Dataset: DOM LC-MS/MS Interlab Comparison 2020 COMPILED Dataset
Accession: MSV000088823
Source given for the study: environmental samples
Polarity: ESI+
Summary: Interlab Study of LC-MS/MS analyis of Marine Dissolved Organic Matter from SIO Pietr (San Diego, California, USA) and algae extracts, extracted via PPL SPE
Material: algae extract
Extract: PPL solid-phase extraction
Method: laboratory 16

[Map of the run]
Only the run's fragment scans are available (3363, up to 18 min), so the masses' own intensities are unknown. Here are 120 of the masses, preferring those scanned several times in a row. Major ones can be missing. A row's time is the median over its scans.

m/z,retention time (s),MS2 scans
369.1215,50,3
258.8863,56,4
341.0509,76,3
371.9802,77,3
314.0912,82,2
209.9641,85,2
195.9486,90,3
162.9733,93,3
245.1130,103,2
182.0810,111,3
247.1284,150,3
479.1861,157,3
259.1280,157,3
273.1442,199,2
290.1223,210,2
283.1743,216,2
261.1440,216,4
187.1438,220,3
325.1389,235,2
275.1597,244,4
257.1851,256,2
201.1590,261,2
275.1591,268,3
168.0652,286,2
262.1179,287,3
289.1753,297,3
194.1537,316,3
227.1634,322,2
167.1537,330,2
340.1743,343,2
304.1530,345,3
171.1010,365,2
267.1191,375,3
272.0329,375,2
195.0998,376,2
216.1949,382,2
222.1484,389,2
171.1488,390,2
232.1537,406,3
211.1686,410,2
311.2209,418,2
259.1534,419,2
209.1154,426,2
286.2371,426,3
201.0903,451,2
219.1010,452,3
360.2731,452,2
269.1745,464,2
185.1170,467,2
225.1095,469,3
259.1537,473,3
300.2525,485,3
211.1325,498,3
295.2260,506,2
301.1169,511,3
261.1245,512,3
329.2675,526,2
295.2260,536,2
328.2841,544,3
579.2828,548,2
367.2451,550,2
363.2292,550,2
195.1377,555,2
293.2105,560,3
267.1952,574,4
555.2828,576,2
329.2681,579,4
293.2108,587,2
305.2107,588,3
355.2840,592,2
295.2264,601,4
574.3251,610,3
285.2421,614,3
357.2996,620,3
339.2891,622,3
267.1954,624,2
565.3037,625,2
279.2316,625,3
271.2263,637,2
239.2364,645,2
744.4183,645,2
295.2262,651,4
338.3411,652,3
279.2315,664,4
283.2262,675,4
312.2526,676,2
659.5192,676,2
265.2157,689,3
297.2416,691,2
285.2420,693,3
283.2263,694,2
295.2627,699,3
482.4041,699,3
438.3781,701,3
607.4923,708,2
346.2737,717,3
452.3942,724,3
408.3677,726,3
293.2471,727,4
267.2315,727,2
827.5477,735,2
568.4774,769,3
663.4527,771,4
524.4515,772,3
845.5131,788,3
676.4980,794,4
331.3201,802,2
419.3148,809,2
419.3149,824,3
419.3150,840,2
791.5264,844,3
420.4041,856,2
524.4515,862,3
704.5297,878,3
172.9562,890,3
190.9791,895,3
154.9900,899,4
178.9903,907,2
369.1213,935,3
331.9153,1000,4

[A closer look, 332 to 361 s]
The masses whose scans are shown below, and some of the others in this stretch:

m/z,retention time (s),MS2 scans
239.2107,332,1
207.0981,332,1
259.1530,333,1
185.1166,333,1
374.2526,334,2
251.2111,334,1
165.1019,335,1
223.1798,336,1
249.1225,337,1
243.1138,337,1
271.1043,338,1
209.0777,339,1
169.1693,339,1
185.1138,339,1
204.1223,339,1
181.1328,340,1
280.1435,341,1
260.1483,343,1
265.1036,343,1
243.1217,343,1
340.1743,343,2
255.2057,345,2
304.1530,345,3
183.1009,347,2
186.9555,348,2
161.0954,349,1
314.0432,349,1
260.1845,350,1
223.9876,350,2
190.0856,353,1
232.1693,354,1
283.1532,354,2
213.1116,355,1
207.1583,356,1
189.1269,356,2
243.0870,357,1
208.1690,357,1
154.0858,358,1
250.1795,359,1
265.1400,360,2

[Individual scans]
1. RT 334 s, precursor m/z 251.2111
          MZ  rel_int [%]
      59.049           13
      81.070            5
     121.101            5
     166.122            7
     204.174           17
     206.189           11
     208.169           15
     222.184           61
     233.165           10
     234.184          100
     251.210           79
Composition C15H27N2O+; not identified further.
Peaks:
- 251.210 precursor
- 234.184 C15H24NO+ (loss of NH3)
- 222.184 C14H24NO+ (loss of CH3N)
- 208.169 C13H22NO+ (loss of C2H5N)
- 206.189 C14H24N+ (loss of CH3NO)
- 204.174 C14H22N+ (loss of CH5NO)
- 166.122 C10H16NO+ (loss of C5H11N)
- 121.101 C9H13+
- 81.070 C6H9+
- 59.049 C3H7O+

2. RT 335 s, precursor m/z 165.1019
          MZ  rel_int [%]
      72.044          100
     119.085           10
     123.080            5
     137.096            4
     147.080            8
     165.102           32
[M+H]+ of C9H12N2O; probably Fenuron, CN(C)C(=O)Nc1ccccc1 or a near isomer. Class: Benzene and substituted derivatives.
Ranked candidates for C9H12N2O [M+H]+:
- Fenuron, CN(C)C(=O)Nc1ccccc1 0.43
- other 0.57
Peaks:
- 165.102 precursor
- 123.080 C8H11O+ (loss of CH2N2)
- 72.044 C3H6NO+ (loss of C6H7N)

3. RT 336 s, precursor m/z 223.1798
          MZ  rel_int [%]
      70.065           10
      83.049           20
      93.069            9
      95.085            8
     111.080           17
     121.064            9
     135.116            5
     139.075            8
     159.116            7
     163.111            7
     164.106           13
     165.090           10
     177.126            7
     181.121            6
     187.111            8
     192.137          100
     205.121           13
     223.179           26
Likely formula C13H22N2O ([M+H]+, ion C13H23N2O+).
Peaks:
- 223.179 precursor
- 192.137 C12H18NO+ (loss of CH5N)
- 177.126 C12H17O+ (loss of CH6N2)
- 164.106 C10H14NO+ (loss of C3H9N)
- 163.111 C11H15O+ (loss of C2H8N2)
- 159.116 C12H15+
- 135.116 C10H15+ (loss of C3H8N2O)
- 121.064 C8H9O+
- 111.080 C7H11O+
- 95.085 C7H11+
- 93.069 C7H9+
- 83.049 C5H7O+
- 70.065 C4H8N+

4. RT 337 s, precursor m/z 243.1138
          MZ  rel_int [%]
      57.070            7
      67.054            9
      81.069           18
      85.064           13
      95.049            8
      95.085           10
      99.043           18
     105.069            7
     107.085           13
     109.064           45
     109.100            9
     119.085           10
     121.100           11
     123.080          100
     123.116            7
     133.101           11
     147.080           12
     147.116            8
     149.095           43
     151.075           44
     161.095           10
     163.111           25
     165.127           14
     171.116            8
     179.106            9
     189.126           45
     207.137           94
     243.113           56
Tentative composition C13H20ClO2+. The call may need more than this one scan.
Peaks:
- 243.113 precursor
- 207.137 C13H19O2+ (loss of HCl)
- 189.126 C13H17O+
- 179.106 C11H15O2+ (loss of C2H5Cl)
- 171.116 C13H15+
- 165.127 C11H17O+ (loss of C2H3ClO)
- 163.111 C11H15O+ (loss of C2H5ClO)
- 161.095 C11H13O+
- 151.075 C9H11O2+ (loss of C4H9Cl)
- 149.095 C10H13O+ (loss of C3H7ClO)
- 147.116 C11H15+ (loss of C2H5ClO2)
- 147.080 C10H11O+
- 133.101 C10H13+
- 123.116 C9H15+
- 123.080 C8H11O+
- 121.100 C9H13+
- 119.085 C9H11+
- 109.100 C8H13+
- 109.064 C7H9O+
- 107.085 C8H11+
- 105.069 C8H9+
- 99.043 C5H7O2+
- 95.085 C7H11+
- 95.049 C6H7O+
- 85.064 C5H9O+
- 81.069 C6H9+
- 67.054 C5H7+
- 57.070 C4H9+

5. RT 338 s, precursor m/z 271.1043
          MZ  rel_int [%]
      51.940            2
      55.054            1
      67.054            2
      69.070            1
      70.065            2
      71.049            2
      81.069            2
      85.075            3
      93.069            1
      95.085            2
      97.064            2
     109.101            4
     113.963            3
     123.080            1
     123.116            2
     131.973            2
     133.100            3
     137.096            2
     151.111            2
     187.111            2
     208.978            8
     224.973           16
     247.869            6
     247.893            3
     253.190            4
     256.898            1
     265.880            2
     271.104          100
Composition C13H16N2NaO3+; not identified further. This ion alone may not settle the call.

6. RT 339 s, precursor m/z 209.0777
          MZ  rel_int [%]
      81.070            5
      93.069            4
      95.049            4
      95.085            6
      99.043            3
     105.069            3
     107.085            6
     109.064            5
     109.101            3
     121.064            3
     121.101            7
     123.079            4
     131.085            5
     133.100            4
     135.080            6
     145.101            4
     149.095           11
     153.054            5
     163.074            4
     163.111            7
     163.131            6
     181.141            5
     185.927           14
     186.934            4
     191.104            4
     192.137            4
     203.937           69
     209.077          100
Composition C9H14NaO4+; not identified further. This ion alone may not settle the call.

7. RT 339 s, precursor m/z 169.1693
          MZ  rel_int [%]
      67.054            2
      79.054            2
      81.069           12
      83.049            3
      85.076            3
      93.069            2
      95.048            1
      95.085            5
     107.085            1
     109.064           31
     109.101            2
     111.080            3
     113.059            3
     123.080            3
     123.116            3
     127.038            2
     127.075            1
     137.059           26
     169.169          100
By mass alone: 123.116 C9H15+, 109.101 C8H13+, 95.085 C7H11+, 85.076 C4H9N2+, 81.069 C6H9+, 67.054 C5H7+.

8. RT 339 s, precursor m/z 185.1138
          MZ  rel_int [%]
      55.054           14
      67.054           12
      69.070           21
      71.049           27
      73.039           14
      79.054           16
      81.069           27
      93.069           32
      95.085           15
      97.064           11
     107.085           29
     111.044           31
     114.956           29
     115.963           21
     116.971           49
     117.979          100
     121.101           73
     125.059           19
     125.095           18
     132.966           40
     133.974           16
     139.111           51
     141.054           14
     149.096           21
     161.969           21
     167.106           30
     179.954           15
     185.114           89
Reads as inorganic or metal-containing ion. A better scan would help confirm this.

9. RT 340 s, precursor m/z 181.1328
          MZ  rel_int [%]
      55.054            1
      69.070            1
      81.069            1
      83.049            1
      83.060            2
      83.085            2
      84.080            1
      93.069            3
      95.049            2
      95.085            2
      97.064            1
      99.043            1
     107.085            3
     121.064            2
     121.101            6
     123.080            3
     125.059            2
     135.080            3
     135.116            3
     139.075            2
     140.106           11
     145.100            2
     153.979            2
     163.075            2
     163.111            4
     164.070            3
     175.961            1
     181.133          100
Tentative composition C10H17N2O+.
Peaks:
- 181.133 precursor
- 140.106 C8H14NO+ (loss of C2H3N)
- 135.080 C9H11O+ (loss of CH6N2)
- 123.080 C8H11O+ (loss of C2H6N2)
- 121.101 C9H13+ (loss of CH4N2O)
- 121.064 C8H9O+ (loss of C2H8N2)
- 107.085 C8H11+ (loss of C2H6N2O)
- 97.064 C6H9O+ (loss of C4H8N2)
- 95.085 C7H11+ (loss of C3H6N2O)
- 95.049 C6H7O+ (loss of C4H10N2)
- 93.069 C7H9+ (loss of C3H8N2O)
- 84.080 C5H10N+ (loss of C5H7NO)
- 83.085 C6H11+ (loss of C4H6N2O)
- 83.060 C4H7N2+ (loss of C6H10O)
- 83.049 C5H7O+ (loss of C5H10N2)
- 81.069 C6H9+
- 69.070 C5H9+
- 55.054 C4H7+

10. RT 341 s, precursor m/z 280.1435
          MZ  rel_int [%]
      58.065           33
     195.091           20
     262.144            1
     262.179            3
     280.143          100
Tentatively CN1CCN2c3ncccc3Cc3ccccc3C2C1=O or a related isomer (C17H17N3O, [M+H]+).
Ranked candidates for C17H17N3O [M+H]+:
- CN1CCN2c3ncccc3Cc3ccccc3C2C1=O 0.44
- other 0.56
Peaks:
- 280.143 precursor
- 195.091 C13H11N2+ (loss of C4H7NO)
- 58.065 C3H8N+

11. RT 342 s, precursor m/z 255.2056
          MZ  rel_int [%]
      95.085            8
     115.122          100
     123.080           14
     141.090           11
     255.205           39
Composition C14H27N2O2+; not identified further.
Peaks:
- 255.205 precursor
- 141.090 C8H13O2+
- 123.080 C8H11O+
- 115.122 C6H15N2+
- 95.085 C7H11+

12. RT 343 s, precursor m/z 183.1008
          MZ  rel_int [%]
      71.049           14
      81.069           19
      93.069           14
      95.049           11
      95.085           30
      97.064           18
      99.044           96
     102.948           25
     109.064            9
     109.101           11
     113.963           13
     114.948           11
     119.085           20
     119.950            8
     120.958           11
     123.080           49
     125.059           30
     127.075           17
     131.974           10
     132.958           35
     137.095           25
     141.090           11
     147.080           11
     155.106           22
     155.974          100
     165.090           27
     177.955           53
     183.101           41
Composition C10H15O3+; not identified further.
Peaks:
- 183.101 precursor
- 165.090 C10H13O2+ (loss of H2O)
- 155.106 C9H15O2+ (loss of CO)
- 147.080 C10H11O+ (loss of 2 H2O)
- 141.090 C8H13O2+ (loss of C2H2O)
- 137.095 C9H13O+ (loss of CH2O2)
- 127.075 C7H11O2+ (loss of C3H4O)
- 125.059 C7H9O2+ (loss of C3H6O)
- 123.080 C8H11O+ (loss of C2H4O2)
- 119.085 C9H11+ (loss of CH2O2 + H2O)
- 109.101 C8H13+ (loss of C2H2O3)
- 109.064 C7H9O+ (loss of C3H6O2)
- 99.044 C5H7O2+ (loss of C5H8O)
- 97.064 C6H9O+ (loss of C4H6O2)
- 95.085 C7H11+ (loss of C3H4O3)
- 95.049 C6H7O+ (loss of C4H8O2)
- 93.069 C7H9+ (loss of C3H6O3)
- 81.069 C6H9+
- 71.049 C4H7O+

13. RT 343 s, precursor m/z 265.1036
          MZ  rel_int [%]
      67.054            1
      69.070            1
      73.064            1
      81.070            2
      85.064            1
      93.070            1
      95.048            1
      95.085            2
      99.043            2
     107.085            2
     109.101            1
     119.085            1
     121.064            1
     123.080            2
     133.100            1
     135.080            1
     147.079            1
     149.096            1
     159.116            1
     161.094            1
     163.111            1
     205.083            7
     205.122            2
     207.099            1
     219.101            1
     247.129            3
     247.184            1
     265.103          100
Likely formula C12H18O5 ([M+Na]+, ion C12H18NaO5+).
Peaks:
- 265.103 precursor
- 207.099 C10H16NaO3+ (loss of C2H2O2)
- 205.083 C10H14NaO3+ (loss of C2H4O2)
- 163.111 C11H15O+
- 161.094 C9H14NaO+
- 149.096 C10H13O+
- 147.079 C10H11O+
- 135.080 C9H11O+
- 133.100 C10H13+
- 123.080 C8H11O+
- 121.064 C8H9O+
- 119.085 C9H11+
- 109.101 C8H13+
- 107.085 C8H11+
- 99.043 C5H7O2+
- 95.085 C7H11+
- 95.048 C6H7O+
- 93.070 C7H9+
- 85.064 C5H9O+
- 81.070 C6H9+
- 73.064 C4H9O+
- 69.070 C5H9+
- 67.054 C5H7+

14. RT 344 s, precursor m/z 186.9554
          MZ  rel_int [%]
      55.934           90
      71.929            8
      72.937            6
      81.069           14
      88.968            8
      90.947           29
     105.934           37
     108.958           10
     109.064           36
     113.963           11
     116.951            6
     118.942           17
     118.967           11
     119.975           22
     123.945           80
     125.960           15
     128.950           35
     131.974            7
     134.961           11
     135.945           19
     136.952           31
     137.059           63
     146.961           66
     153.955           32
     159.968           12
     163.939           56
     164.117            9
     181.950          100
Reads as inorganic or metal-containing ion.

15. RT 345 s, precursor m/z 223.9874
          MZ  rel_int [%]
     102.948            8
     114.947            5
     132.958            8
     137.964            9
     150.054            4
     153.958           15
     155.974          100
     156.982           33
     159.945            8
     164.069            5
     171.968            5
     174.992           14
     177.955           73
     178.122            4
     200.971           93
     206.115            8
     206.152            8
Reads as inorganic or metal-containing ion.

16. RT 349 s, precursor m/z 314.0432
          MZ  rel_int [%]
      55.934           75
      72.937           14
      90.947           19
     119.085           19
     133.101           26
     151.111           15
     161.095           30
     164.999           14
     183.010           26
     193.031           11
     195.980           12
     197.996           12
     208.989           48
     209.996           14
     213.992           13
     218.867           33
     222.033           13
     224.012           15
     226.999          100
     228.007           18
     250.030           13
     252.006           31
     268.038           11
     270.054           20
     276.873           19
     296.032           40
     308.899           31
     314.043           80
Probably not a sample metabolite as such: iron adduct ion, FeC12H18O6+.

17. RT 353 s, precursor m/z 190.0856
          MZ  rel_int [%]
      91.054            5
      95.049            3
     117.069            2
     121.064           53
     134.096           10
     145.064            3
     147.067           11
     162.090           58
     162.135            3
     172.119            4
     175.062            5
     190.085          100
Composition C11H12NO2+; not identified further.
Peaks:
- 190.085 precursor
- 162.090 C10H12NO+ (loss of CO)
- 147.067 C9H9NO+•
- 145.064 C10H9O+ (loss of CH3NO)
- 134.096 C9H12N+ (loss of C2O2)
- 121.064 C8H9O+ (loss of C3H3NO)
- 117.069 C9H9+ (loss of C2H3NO2)
- 95.049 C6H7O+ (loss of C5H5NO)
- 91.054 C7H7+ (loss of C4H5NO2)

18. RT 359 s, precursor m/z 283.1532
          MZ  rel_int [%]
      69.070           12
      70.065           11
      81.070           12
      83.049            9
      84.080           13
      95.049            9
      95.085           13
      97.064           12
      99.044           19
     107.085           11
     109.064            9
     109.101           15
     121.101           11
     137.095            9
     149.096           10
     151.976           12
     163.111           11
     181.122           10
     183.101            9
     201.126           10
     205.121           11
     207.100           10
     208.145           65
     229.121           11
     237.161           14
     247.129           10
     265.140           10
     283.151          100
Losses from the precursor: 3 H2O to 229.121, C6H10O4 to 137.095, C6H10O5 to 121.101. By mass alone: 149.096 C10H13O+, 137.095 C9H13O+, 121.101 C9H13+, 109.101 C8H13+, 109.064 C7H9O+, 107.085 C8H11+, 99.044 C5H7O2+, 95.085 C7H11+, 95.049 C6H7O+, 84.080 C5H10N+, 83.049 C5H7O+, 81.070 C6H9+, 70.065 C4H8N+, 69.070 C5H9+.

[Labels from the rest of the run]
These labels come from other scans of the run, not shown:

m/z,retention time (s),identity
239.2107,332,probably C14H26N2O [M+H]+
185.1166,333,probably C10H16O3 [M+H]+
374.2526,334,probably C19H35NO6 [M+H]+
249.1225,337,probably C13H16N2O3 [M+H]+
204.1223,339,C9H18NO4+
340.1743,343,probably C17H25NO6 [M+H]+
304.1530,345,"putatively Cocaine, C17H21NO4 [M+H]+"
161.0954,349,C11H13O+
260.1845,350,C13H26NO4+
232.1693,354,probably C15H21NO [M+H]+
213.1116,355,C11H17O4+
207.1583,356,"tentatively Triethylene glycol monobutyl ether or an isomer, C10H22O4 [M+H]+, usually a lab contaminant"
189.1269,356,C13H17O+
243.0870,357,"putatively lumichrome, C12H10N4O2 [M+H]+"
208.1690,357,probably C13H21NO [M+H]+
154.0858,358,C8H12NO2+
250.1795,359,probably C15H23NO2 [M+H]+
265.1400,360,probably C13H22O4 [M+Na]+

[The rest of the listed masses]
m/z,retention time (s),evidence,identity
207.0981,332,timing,probably [M+Na]+ of the molecule that gives 185.1166 (C10H16O3)
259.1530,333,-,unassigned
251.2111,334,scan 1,C15H27N2O+
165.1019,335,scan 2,"likely Fenuron or an isomer, C9H12N2O [M+H]+"
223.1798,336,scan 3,probably C13H22N2O [M+H]+
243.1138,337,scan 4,tentatively C13H20ClO2+
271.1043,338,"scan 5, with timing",probably [M+Na]+ of the molecule that gives 249.1225 (C13H16N2O3)
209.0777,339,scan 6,probably C9H14NaO4+
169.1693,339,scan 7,unassigned
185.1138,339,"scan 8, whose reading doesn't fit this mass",unassigned
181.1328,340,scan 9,tentatively C10H17N2O+
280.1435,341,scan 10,"tentatively CN1CCN2c3ncccc3Cc3ccccc3C2C1=O or an isomer, C17H17N3O [M+H]+"
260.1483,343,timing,probably [M+NH4]+ of the molecule that gives 265.1036 (C12H18O5)
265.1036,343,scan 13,probably C12H18O5 [M+Na]+
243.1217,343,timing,probably [M+H]+ of the molecule that gives 265.1036 (C12H18O5)
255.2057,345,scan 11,C14H27N2O2+
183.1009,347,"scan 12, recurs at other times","C10H15O3+ (perhaps background, or a peak's tail)"
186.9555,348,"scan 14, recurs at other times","probably an inorganic or metal-containing ion (perhaps background, or a peak's tail)"
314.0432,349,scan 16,probably an iron adduct ion
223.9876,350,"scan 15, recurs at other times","probably an inorganic or metal-containing ion (perhaps background, or a peak's tail)"
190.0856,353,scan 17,C11H12NO2+
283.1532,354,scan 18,unassigned

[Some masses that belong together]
- At 333 s, 2 masses probably come from one molecule, C10H16O3: 185.1166 [M+H]+ and 207.0981 [M+Na]+.
- At 337 s, 2 masses probably come from one molecule, C13H16N2O3: 249.1225 [M+H]+ and 271.1043 [M+Na]+.
- At 343 s, 3 masses probably come from one molecule, C12H18O5: 265.1036 [M+Na]+, 243.1217 [M+H]+ and 260.1483 [M+NH4]+.